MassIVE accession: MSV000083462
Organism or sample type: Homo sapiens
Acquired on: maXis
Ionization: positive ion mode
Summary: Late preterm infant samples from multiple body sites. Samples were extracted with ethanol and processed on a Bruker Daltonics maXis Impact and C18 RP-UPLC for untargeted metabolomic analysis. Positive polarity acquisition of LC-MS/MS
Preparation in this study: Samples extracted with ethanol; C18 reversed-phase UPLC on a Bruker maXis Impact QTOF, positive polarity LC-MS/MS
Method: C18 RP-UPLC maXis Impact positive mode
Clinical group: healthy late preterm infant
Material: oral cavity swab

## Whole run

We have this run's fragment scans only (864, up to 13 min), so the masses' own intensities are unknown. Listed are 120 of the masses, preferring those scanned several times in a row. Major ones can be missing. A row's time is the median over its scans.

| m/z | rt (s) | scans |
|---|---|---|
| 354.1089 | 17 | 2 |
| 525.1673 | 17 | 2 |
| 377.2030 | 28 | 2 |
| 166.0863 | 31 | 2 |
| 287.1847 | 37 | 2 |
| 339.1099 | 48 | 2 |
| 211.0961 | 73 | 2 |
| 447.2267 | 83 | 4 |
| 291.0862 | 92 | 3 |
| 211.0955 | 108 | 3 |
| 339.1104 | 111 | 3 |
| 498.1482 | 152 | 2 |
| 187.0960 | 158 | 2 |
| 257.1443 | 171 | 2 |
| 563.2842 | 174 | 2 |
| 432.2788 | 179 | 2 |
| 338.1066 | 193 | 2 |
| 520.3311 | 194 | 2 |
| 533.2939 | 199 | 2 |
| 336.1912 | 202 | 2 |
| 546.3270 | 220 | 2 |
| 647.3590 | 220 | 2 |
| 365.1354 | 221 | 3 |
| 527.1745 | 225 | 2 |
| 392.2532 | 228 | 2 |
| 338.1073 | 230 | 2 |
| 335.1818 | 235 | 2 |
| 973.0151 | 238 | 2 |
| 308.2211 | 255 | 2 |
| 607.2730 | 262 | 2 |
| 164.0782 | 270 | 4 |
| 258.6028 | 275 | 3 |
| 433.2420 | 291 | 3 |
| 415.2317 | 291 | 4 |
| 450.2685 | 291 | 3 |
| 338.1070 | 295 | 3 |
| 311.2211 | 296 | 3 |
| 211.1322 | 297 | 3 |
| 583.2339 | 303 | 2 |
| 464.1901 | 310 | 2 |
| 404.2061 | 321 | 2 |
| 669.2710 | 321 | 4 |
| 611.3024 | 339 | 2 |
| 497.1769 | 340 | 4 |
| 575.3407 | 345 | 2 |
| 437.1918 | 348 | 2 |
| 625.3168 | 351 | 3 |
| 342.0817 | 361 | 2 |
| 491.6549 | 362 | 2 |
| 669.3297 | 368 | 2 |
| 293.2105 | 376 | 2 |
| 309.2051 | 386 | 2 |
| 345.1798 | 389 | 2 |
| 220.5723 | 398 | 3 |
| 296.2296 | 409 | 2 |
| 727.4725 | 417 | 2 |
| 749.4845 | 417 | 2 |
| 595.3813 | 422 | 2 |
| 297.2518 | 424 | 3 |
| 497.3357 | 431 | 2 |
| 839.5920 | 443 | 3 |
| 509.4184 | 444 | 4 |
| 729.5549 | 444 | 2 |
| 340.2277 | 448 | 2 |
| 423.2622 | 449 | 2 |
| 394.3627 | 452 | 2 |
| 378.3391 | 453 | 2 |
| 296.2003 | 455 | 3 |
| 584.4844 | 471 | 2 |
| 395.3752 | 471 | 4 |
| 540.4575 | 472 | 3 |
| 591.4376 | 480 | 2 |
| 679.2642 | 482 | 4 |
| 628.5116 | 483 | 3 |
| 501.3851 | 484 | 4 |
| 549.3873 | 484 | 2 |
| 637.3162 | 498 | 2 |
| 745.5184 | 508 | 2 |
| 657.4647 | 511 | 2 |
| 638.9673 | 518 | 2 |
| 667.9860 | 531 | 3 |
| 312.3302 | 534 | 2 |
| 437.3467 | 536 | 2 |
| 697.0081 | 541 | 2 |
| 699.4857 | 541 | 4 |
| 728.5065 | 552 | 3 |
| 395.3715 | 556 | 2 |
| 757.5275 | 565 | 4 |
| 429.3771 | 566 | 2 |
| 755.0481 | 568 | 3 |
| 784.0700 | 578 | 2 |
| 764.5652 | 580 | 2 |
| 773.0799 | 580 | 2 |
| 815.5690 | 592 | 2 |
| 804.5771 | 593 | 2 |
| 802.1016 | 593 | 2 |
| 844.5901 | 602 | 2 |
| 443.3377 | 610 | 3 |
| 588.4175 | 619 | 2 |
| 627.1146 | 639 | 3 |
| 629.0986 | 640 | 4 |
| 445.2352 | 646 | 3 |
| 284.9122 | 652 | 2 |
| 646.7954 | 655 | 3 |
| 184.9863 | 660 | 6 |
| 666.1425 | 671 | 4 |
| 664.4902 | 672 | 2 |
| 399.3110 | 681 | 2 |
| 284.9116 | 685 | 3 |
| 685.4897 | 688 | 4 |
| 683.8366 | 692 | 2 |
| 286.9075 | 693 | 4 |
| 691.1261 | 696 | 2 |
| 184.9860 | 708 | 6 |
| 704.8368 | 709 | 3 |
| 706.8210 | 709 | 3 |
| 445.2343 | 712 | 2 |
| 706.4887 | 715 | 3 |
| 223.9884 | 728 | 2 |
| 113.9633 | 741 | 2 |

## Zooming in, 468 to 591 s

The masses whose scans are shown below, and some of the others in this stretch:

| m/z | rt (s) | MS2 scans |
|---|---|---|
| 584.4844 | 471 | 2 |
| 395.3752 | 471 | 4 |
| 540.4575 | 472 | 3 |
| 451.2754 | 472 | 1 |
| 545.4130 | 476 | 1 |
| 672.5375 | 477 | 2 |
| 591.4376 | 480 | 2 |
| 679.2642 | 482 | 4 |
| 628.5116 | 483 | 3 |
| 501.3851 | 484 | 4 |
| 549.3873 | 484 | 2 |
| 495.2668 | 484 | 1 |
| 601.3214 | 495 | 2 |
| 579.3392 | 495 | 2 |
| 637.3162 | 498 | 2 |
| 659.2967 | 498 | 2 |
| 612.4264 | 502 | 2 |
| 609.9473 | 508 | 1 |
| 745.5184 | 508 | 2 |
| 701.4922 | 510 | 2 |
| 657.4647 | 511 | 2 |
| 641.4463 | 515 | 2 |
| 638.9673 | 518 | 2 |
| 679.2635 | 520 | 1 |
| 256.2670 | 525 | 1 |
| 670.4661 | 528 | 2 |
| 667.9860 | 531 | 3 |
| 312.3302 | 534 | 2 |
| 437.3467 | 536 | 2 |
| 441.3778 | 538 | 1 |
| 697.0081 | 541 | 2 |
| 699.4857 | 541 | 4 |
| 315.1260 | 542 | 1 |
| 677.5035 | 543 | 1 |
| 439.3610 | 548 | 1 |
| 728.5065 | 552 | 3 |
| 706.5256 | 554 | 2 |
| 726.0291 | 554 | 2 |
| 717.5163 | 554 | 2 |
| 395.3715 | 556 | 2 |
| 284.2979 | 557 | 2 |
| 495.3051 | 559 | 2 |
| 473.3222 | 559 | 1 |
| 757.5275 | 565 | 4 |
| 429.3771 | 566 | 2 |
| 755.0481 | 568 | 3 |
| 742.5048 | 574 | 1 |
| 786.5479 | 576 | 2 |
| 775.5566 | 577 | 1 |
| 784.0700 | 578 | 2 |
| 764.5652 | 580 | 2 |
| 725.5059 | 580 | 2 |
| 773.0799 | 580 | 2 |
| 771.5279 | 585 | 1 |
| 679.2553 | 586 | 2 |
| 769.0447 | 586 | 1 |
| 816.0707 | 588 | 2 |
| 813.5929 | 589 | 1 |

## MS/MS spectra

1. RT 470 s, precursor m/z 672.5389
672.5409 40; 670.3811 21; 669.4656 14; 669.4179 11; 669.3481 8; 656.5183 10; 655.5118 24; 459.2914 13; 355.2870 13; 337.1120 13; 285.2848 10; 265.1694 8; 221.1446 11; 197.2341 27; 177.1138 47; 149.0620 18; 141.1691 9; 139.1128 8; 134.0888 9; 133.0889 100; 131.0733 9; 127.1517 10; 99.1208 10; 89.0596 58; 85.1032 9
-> Tentative composition C38H74NO8+. This spectrum alone may not be enough to confirm it. (p = 0.66).
Peak assignments: 672.5409: precursor | 655.5118: C38H71O8+ (NH3 lost) | 459.2914: C24H43O8+ | 355.2870: C24H37NO+•

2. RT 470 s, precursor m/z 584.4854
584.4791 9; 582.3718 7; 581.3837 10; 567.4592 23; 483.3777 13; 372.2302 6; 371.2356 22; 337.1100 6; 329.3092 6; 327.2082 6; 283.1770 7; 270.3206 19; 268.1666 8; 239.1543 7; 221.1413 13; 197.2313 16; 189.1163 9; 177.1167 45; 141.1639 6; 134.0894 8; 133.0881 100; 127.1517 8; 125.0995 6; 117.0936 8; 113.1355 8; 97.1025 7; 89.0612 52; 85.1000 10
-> Neutral losses: NH3 to 567.4592. Low-mass fragments fit 141.1639 C10H21+, 85.1000 C6H13+. No confident formula. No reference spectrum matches.

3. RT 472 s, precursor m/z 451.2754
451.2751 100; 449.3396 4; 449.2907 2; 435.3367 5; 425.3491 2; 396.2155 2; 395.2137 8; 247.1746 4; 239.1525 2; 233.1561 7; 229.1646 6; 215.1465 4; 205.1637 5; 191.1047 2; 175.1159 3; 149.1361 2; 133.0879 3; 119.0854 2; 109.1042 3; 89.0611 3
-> Neutral losses: C4H8 to 395.2137. Low-mass fragments fit 119.0854 C9H11+. No confident formula. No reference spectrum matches.

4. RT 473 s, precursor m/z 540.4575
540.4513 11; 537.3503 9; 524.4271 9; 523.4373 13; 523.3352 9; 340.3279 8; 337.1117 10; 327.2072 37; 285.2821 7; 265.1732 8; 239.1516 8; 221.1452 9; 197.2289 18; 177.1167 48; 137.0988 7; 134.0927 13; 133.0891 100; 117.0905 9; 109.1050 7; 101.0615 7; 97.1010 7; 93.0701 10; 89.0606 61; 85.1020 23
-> Tentative composition C32H62NO5+. This scan alone may not settle the call.

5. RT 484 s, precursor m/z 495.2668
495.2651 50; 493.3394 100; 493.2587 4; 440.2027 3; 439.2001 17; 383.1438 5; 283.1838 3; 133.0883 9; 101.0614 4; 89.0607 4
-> Tentative composition C30H40O4P+. This scan alone may not settle the call.

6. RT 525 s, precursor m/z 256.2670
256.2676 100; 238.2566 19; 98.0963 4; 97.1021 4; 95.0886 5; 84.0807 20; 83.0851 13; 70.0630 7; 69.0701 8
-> Neutral losses: H2O to 238.2566. No confident formula. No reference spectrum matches.

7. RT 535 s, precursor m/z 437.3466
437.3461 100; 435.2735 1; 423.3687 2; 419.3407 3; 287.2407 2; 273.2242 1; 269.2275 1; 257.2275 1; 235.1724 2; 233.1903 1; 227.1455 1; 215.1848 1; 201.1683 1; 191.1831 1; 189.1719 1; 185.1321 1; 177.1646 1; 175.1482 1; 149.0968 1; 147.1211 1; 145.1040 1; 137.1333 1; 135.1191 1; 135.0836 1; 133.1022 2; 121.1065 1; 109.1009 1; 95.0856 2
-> Low-mass fragments fit 109.1009 C8H13+, 95.0856 C7H11+. No confident formula. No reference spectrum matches.

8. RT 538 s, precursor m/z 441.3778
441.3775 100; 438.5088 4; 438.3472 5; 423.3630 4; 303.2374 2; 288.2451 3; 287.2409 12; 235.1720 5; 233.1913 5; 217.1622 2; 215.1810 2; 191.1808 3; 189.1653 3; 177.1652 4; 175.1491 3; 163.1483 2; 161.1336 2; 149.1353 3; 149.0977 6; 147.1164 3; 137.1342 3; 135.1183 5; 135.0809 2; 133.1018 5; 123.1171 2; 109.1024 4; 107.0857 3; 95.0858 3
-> Low-mass fragments fit 147.1164 C11H15+, 123.1171 C9H15+, 107.0857 C8H11+, 95.0858 C7H11+. No confident formula. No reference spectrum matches.

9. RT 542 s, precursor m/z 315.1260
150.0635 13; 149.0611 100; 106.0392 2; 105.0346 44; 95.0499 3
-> Candidate ion formulas, none certain: C16H19N4OS+, score 0.09. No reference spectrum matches.

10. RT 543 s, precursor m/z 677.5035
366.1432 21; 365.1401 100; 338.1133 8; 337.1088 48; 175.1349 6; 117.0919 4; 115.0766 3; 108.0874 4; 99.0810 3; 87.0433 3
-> Tentative composition C37H70N2NaO7+. This scan alone may not settle the call.

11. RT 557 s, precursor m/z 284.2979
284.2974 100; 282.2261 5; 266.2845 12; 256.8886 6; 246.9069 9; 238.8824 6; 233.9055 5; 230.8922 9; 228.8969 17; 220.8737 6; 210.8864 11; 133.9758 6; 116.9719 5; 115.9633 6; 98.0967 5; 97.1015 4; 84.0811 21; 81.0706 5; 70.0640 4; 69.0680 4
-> Likely inorganic or metal-containing ion. This scan alone may not settle the call. (p = 0.78)

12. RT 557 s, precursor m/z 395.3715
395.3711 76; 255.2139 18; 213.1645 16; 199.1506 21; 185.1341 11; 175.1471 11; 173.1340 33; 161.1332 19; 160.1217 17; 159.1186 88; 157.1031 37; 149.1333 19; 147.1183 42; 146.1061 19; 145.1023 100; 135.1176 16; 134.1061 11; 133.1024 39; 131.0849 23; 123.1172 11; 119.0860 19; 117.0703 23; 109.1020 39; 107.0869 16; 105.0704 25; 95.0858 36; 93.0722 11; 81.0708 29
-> Low-mass fragments fit 131.0849 C10H11+, 95.0858 C7H11+. No confident formula. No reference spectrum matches.

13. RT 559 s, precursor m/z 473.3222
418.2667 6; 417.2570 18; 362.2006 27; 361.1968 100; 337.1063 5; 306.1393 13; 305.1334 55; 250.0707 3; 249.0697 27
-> Neutral losses: C4H8 to 417.2570. Candidate ion formulas, none certain: C33H45S+, score 0.12; C24H45N2O7+, score 0.11. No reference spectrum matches.

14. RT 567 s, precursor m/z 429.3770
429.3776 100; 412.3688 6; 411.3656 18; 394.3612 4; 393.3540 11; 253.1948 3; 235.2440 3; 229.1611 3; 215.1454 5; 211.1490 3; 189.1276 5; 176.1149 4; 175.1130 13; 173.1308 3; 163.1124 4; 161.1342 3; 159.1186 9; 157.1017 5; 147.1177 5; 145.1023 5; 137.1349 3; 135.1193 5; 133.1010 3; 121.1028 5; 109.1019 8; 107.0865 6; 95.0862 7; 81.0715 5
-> Neutral losses: H2O to 411.3656, 2 H2O to 393.3540. Low-mass fragments fit 173.1308 C13H17+, 133.1010 C10H13+. No confident formula. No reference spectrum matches.

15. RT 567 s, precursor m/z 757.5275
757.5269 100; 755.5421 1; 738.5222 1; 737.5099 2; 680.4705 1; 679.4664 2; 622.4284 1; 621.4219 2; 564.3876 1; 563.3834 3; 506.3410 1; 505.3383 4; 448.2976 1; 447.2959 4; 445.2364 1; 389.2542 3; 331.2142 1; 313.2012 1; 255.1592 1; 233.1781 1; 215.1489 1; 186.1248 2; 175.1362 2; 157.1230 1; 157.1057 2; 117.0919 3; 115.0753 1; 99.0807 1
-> Tentative composition C42H75N2NaO6P+. Another ion of the same compound would help confirm this. (p = 0.70).
Peak assignments: 757.5269: precursor | 186.1248: C11H17NNa+ | 115.0753: C6H11O2+ | 99.0807: C6H11O+

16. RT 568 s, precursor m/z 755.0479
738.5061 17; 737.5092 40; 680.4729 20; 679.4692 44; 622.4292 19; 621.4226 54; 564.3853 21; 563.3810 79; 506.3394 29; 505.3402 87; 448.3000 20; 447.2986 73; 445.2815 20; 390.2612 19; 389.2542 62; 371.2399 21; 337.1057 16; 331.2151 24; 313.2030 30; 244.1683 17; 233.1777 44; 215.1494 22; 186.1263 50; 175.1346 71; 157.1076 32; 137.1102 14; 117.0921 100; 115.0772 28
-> Low-mass fragments fit 157.1076 C6H13N4O+. No confident formula. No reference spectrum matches.

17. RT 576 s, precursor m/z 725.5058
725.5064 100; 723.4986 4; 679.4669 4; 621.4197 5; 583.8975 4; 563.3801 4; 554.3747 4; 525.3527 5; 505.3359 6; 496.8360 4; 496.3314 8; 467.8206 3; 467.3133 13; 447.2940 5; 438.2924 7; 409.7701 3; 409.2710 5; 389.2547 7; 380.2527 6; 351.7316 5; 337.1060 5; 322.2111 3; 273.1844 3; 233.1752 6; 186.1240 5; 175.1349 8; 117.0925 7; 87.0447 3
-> Candidate ion formulas, none certain: C36H74N2O10P+, score 0.09. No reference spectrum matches.

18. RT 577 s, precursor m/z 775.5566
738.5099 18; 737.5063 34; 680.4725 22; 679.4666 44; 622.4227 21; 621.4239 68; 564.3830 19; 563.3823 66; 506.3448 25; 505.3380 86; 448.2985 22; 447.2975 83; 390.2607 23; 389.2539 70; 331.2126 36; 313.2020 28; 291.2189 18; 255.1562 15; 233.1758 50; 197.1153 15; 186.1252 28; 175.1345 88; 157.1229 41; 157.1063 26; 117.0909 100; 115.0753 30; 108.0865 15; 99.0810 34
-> Low-mass fragments fit 117.0909 C6H13O2+, 115.0753 C6H11O2+. No confident formula. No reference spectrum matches.

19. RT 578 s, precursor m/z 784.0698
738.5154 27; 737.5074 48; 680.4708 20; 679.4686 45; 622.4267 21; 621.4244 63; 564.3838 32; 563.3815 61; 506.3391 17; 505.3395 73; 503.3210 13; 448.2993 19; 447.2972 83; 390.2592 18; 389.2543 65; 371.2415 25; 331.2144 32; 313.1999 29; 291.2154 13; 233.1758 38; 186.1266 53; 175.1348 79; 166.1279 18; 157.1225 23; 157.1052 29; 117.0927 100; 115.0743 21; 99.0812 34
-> Low-mass fragments fit 157.1225 C9H17O2+. No confident formula. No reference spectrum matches.

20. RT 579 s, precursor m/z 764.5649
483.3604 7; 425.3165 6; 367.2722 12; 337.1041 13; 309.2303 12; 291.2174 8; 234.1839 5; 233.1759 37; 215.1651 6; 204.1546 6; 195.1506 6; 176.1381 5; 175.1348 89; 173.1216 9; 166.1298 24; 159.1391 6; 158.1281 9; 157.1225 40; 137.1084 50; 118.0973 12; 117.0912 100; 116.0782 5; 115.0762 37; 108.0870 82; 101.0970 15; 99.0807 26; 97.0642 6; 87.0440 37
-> Low-mass fragments fit 157.1225 C9H17O2+, 117.0912 C6H13O2+, 99.0807 C6H11O+, 87.0440 C4H7O2+. No confident formula. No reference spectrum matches.

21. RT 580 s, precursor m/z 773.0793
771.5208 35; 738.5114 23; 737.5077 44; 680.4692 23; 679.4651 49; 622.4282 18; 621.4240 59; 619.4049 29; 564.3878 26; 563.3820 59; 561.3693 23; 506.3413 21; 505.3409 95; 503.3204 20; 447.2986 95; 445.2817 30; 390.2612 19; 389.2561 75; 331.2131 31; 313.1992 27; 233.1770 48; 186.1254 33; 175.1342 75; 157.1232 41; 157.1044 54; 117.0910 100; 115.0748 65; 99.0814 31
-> Low-mass fragments fit 117.0910 C6H13O2+. No confident formula. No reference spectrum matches.

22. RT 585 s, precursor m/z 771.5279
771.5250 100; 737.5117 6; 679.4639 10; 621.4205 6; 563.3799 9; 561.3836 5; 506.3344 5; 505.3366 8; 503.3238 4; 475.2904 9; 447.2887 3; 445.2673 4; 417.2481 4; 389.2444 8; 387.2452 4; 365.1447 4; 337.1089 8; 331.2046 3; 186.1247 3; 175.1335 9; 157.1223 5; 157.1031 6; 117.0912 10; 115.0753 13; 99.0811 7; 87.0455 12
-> Low-mass fragments fit 157.1223 C9H17O2+, 117.0912 C6H13O2+, 115.0753 C6H11O2+. No confident formula. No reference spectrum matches.

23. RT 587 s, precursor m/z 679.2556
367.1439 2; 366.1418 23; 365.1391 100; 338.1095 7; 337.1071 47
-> Candidate ion formulas, none certain: C31H44NaO15+, score 0.56. If right, neutral C31H44O15, [M+Na]+. Assuming C31H44NaO15+: peaks explained: 365.1391 C13H26NaO10+, 337.1071 C20H17O5+. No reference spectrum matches.

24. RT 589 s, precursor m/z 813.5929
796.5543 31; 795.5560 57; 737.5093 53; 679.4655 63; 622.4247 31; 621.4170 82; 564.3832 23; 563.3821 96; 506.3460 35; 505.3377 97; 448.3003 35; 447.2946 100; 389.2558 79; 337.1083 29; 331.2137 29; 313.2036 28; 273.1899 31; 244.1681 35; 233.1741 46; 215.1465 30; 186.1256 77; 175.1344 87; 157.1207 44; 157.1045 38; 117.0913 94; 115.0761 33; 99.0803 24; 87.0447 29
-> Low-mass fragments fit 117.0913 C6H13O2+, 99.0803 C6H11O+. No confident formula. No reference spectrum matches.

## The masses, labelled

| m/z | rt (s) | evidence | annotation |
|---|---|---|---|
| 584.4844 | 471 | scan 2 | unknown |
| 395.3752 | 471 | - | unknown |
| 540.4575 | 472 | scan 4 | tentatively C32H62NO5+ |
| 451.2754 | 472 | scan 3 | unknown |
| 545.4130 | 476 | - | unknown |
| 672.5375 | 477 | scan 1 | tentatively C38H74NO8+ |
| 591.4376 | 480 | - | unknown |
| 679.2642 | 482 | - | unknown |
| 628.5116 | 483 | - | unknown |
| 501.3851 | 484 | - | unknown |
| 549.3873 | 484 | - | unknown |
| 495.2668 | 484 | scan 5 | tentatively C30H40O4P+ |
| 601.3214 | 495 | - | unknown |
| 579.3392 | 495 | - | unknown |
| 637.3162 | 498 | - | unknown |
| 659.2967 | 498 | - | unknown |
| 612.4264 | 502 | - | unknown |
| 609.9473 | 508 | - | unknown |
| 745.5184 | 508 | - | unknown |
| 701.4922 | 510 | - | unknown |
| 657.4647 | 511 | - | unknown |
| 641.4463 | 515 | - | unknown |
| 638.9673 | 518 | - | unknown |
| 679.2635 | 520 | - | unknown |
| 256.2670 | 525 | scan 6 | unknown |
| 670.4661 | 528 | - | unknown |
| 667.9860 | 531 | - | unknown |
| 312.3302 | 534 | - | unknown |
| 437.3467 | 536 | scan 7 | unknown |
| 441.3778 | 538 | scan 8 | unknown |
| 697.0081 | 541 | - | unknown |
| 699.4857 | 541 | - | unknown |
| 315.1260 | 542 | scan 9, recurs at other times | unknown (perhaps background, or a peak's tail) |
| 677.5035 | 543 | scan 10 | tentatively C37H70N2NaO7+ |
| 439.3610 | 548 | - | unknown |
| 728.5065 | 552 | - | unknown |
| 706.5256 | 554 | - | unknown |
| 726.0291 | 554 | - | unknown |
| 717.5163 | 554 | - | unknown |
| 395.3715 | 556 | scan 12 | unknown |
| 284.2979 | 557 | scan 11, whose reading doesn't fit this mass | unknown |
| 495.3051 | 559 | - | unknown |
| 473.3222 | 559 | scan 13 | unknown |
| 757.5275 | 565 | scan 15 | tentatively C42H75N2NaO6P+ |
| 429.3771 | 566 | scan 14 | unknown |
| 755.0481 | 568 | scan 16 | unknown |
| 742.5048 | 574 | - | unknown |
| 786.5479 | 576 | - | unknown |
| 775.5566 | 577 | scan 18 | unknown |
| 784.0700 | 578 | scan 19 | unknown |
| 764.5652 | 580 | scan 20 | unknown |
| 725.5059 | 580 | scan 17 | unknown |
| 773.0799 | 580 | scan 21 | unknown |
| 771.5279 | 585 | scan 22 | unknown |
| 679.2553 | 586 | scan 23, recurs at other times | unknown (perhaps background, or a peak's tail) |
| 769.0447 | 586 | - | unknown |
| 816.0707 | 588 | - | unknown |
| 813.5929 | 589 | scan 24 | unknown |